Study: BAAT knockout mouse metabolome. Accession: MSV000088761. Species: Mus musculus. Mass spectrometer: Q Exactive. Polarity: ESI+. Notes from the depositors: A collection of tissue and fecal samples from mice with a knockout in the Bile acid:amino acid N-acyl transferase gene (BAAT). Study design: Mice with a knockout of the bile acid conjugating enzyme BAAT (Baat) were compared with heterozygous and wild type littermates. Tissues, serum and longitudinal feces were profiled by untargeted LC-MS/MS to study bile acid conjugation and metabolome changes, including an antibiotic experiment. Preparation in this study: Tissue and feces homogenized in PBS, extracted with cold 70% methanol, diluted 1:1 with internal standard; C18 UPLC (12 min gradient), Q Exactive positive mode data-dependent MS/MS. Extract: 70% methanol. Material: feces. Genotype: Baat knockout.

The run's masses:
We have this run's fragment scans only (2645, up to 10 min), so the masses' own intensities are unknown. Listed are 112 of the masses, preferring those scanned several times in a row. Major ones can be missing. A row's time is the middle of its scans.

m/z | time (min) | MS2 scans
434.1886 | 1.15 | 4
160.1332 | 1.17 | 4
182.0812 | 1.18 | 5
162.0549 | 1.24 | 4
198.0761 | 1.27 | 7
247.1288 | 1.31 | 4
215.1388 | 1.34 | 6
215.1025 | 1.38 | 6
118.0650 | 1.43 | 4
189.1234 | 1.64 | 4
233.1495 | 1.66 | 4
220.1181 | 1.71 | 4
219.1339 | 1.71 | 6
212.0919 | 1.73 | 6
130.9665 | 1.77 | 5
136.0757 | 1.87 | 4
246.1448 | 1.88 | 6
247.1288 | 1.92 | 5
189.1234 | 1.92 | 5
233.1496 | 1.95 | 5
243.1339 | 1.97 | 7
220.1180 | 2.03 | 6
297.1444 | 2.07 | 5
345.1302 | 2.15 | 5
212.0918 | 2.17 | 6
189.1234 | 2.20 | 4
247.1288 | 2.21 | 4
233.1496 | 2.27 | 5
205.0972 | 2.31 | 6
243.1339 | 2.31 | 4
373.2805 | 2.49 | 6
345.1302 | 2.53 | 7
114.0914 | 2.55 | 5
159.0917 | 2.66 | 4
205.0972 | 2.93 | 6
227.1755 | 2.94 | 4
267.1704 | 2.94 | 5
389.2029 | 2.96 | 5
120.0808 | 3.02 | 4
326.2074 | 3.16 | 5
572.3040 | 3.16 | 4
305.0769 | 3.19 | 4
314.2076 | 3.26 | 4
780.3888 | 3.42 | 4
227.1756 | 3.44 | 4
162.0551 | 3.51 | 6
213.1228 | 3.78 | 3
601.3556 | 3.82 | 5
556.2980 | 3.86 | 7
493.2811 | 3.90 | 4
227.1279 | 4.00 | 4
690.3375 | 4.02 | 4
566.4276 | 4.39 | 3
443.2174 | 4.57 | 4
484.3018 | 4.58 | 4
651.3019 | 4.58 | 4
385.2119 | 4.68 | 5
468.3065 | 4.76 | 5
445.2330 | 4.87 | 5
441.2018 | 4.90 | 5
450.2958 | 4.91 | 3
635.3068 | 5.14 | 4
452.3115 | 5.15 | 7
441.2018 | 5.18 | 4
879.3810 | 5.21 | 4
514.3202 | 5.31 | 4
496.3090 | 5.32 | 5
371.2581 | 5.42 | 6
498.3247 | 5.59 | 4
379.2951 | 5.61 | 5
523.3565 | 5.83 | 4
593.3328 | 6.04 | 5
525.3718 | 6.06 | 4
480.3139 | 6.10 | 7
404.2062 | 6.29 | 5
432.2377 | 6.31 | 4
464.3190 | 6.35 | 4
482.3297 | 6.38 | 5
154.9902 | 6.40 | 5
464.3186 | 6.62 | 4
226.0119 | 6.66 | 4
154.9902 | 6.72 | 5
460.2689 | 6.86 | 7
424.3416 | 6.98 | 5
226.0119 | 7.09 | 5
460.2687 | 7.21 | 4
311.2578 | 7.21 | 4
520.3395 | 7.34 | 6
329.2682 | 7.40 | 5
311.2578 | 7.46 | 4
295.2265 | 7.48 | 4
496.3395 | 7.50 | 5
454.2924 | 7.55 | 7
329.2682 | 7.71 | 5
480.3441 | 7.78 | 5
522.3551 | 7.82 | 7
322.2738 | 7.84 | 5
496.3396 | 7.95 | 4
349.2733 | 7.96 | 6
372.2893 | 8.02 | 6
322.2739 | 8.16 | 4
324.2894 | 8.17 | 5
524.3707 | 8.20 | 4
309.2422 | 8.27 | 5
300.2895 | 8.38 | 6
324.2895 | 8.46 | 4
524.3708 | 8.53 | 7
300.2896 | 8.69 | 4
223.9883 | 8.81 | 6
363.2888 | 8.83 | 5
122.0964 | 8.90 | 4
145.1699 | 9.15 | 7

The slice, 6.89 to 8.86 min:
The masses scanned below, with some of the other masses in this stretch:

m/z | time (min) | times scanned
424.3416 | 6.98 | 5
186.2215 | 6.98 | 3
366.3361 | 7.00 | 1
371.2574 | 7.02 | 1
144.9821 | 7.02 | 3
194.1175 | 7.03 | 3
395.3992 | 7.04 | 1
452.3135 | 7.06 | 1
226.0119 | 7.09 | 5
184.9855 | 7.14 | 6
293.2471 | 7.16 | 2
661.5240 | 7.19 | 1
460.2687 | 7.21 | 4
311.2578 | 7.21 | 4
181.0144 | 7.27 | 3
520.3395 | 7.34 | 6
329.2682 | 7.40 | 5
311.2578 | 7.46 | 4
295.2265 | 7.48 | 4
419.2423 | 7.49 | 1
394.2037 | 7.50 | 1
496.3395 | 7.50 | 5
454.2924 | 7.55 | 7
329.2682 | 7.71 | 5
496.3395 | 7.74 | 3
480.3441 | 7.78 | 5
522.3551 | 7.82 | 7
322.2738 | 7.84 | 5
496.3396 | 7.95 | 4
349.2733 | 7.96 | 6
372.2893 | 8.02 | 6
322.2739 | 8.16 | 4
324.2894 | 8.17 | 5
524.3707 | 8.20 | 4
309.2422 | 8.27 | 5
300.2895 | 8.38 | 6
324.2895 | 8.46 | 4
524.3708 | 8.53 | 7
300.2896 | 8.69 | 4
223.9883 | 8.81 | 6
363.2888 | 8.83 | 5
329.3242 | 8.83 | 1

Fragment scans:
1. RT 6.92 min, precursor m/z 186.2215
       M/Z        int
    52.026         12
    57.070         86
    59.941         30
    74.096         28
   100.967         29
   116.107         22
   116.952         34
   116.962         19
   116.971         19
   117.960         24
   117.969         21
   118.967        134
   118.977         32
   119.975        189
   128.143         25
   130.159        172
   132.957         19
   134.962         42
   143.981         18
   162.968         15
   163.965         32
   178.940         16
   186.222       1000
Ion formula C12H28N+; adduct and structure open.

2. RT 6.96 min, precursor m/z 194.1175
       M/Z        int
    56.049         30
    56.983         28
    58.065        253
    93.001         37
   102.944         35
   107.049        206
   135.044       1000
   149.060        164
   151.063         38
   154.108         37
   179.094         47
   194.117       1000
Tentatively (4-carboxyphenyl)methyl-trimethylazanium, C[N+](C)(C)Cc1ccc(C(=O)O)cc1 (C11H16NO2, [M]+).
Ranked candidates for C11H16NO2 [M]+:
  (4-carboxyphenyl)methyl-trimethylazanium, C[N+](C)(C)Cc1ccc(C(=O)O)cc1, p=56%
  (3-carboxyphenyl)methyl-trimethylazanium, C[N+](C)(C)Cc1cccc(C(=O)O)c1, p=6%
  not listed, p=38%

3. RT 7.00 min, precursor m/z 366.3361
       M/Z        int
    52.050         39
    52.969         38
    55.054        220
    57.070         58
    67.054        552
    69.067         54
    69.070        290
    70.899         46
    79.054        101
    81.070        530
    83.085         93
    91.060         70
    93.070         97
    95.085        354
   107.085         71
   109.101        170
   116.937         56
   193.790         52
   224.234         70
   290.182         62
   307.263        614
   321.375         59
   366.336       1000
Tentatively the lipid FA 18:2 ester of choline (C23H44NO2, [M]+).

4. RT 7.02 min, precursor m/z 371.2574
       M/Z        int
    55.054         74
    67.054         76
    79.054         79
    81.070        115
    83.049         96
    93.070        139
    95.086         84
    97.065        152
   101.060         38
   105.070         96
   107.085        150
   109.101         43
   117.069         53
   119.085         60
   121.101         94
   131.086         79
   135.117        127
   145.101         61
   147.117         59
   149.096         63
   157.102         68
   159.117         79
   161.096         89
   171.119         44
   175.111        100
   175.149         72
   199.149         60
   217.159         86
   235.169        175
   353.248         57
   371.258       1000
Tentatively 3-oxochola-4,6-dien-24-oate, CC(CCC(=O)O)C1CCC2C3C=CC4=CC(=O)CCC4(C)C3CCC12C (C24H34O3, [M+H]+). Class: Steroids and steroid derivatives.
Ranked candidates for C24H34O3 [M+H]+:
  3-oxochola-4,6-dien-24-oate, CC(CCC(=O)O)C1CCC2C3C=CC4=CC(=O)CCC4(C)C3CCC12C, p=55%
  C=CCC1CC2=CC(=O)CCC2(C)C2CCC3(C)C(CC(=O)O)CCC3C12, p=16%
  CC(CC(=O)O)C1CCC2C3C=CC4=CC(=O)CC(C)C4(C)C3CCC12C, p=12%
  CC(CCC(=O)O)C1CCC2C3C=CC4=CCCC(=O)C4(C)C3CCC12C, p=8%
  not listed, p=9%

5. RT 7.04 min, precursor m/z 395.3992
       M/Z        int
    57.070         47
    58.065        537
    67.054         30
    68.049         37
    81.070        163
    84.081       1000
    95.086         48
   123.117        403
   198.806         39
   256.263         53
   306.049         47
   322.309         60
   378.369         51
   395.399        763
Likely N-(2,2,6,6-tetramethylpiperidin-4-yl)hexadecanamide, CCCCCCCCCCCCCCCC(=O)NC1CC(C)(C)NC(C)(C)C1 or a close isomer (C25H50N2O, [M+H]+). Class: Fatty Acyls.

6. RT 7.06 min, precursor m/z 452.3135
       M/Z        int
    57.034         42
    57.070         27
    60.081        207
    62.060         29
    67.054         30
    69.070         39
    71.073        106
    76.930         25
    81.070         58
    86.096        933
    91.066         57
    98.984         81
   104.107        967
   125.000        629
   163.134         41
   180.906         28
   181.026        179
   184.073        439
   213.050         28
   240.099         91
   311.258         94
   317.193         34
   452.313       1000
Likely formula C22H46NO6P ([M+H]+, ion C22H47NO6P+). Class: Glycerophospholipids.

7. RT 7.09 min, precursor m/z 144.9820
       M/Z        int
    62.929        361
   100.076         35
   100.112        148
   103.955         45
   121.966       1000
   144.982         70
Reads as inorganic or metal-containing ion. A better scan would help confirm this.

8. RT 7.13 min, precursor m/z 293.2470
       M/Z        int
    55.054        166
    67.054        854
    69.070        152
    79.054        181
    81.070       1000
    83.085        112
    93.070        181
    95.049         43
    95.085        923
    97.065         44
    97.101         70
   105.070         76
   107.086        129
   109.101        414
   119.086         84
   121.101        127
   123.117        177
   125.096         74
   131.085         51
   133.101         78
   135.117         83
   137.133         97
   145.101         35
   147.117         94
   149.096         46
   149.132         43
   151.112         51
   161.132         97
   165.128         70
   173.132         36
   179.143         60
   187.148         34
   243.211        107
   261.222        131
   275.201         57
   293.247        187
Tentatively the lipid FA 18:3 methyl ester (C19H32O2, [M+H]+).

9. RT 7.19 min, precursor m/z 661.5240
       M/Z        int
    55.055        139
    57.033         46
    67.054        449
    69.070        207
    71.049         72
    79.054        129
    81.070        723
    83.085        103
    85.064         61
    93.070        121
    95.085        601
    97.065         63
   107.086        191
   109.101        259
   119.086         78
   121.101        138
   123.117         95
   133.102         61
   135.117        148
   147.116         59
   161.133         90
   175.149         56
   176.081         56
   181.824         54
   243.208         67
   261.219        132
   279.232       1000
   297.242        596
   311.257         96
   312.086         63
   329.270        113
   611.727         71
Best ion formula, uncertain: C37H73O9+. Another ion of the same compound would help confirm this.

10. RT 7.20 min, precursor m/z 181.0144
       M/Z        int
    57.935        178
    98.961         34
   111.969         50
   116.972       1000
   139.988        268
Reads as inorganic or metal-containing ion.

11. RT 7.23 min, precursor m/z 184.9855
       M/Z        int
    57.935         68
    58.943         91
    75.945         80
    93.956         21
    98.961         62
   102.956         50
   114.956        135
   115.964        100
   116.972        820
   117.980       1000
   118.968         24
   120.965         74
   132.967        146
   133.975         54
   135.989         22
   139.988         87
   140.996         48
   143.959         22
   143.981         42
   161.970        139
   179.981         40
Reads as inorganic or metal-containing ion.

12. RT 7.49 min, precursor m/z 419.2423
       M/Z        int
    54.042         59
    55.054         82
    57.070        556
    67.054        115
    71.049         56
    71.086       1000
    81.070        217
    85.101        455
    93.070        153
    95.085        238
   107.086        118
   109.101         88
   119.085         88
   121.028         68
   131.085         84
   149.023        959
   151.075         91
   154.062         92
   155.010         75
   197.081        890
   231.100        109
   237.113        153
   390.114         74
Best ion formula, uncertain: C24H35O6+.

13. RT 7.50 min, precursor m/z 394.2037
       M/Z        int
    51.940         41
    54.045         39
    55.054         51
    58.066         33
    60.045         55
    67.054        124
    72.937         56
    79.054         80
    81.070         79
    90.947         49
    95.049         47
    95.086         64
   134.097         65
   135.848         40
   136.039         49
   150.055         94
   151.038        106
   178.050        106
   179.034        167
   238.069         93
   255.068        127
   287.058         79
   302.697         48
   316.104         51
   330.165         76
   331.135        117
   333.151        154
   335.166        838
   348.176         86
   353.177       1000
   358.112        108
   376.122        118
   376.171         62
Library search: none. Ranked ion formulas (unconfirmed): C21H32NO4S+ 0.66. If right, neutral C21H31NO4S, [M+H]+. Fragments with one fitting formula: 134.097 C9H12N+, 95.086 C7H11+, 81.070 C6H9+, 79.054 C6H7+, 67.054 C5H7+.

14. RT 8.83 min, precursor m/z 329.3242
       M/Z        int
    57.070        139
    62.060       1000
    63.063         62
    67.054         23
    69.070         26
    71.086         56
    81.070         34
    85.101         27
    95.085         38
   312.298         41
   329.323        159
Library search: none. Formula: undetermined. Fragments with one fitting formula: 71.086 C5H11+, 62.060 C2H8NO+, 57.070 C4H9+.

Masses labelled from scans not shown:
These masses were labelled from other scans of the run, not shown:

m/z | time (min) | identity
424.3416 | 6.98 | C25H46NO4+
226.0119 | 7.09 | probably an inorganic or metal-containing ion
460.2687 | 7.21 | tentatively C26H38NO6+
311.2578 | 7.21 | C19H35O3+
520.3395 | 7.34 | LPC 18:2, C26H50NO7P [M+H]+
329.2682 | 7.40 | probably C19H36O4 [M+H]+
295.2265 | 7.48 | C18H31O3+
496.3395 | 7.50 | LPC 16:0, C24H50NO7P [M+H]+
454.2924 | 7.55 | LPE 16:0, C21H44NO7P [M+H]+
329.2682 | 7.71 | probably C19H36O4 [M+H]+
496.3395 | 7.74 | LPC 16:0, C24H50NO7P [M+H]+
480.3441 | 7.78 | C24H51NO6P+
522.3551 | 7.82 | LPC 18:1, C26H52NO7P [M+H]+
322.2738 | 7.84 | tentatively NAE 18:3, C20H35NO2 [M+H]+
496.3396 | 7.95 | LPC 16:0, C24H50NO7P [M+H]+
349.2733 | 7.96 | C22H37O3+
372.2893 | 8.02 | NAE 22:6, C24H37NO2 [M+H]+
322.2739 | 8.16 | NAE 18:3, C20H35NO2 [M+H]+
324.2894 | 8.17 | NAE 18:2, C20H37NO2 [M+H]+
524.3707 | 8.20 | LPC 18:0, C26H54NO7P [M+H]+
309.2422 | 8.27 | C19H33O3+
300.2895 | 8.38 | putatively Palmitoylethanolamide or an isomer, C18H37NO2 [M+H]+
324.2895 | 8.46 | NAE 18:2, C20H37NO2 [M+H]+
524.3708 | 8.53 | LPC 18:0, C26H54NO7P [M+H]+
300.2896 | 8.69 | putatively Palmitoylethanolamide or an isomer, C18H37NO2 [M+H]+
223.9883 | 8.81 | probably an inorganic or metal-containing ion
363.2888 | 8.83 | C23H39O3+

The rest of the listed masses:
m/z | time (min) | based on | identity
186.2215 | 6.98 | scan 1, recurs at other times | probably C12H28N+ (perhaps background, or a peak's tail)
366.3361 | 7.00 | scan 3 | tentatively FA 18:2 ester of choline, C23H44NO2 [M]+
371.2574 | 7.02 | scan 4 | tentatively 3-oxochola-4,6-dien-24-oate, C24H34O3 [M+H]+
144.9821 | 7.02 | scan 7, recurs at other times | probably an inorganic or metal-containing ion (perhaps background, or a peak's tail)
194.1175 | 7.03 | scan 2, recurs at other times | tentatively (4-carboxyphenyl)methyl-trimethylazanium, C11H16NO2 [M]+, usually a lab contaminant (perhaps background, or a peak's tail)
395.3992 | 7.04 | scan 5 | likely N-(2,2,6,6-tetramethylpiperidin-4-yl)hexadecanamide or an isomer, C25H50N2O [M+H]+, usually a lab contaminant
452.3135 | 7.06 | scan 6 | probably C22H46NO6P [M+H]+
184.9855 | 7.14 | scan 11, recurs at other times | probably an inorganic or metal-containing ion (perhaps background, or a peak's tail)
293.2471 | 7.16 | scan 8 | tentatively FA 18:3 methyl ester, C19H32O2 [M+H]+
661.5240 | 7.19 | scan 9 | tentatively C37H73O9+
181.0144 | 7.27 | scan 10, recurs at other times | probably an inorganic or metal-containing ion (perhaps background, or a peak's tail)
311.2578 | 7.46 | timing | probably [M+H-H2O]+ of the molecule that gives 329.2682 (C19H36O4)
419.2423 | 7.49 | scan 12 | tentatively C24H35O6+
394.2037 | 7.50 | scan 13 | unassigned
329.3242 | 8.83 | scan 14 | unassigned

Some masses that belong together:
- At 7.40 min, 2 masses probably come from one molecule, C19H36O4: 329.2682 [M+H]+ and 311.2578 [M+H-H2O]+.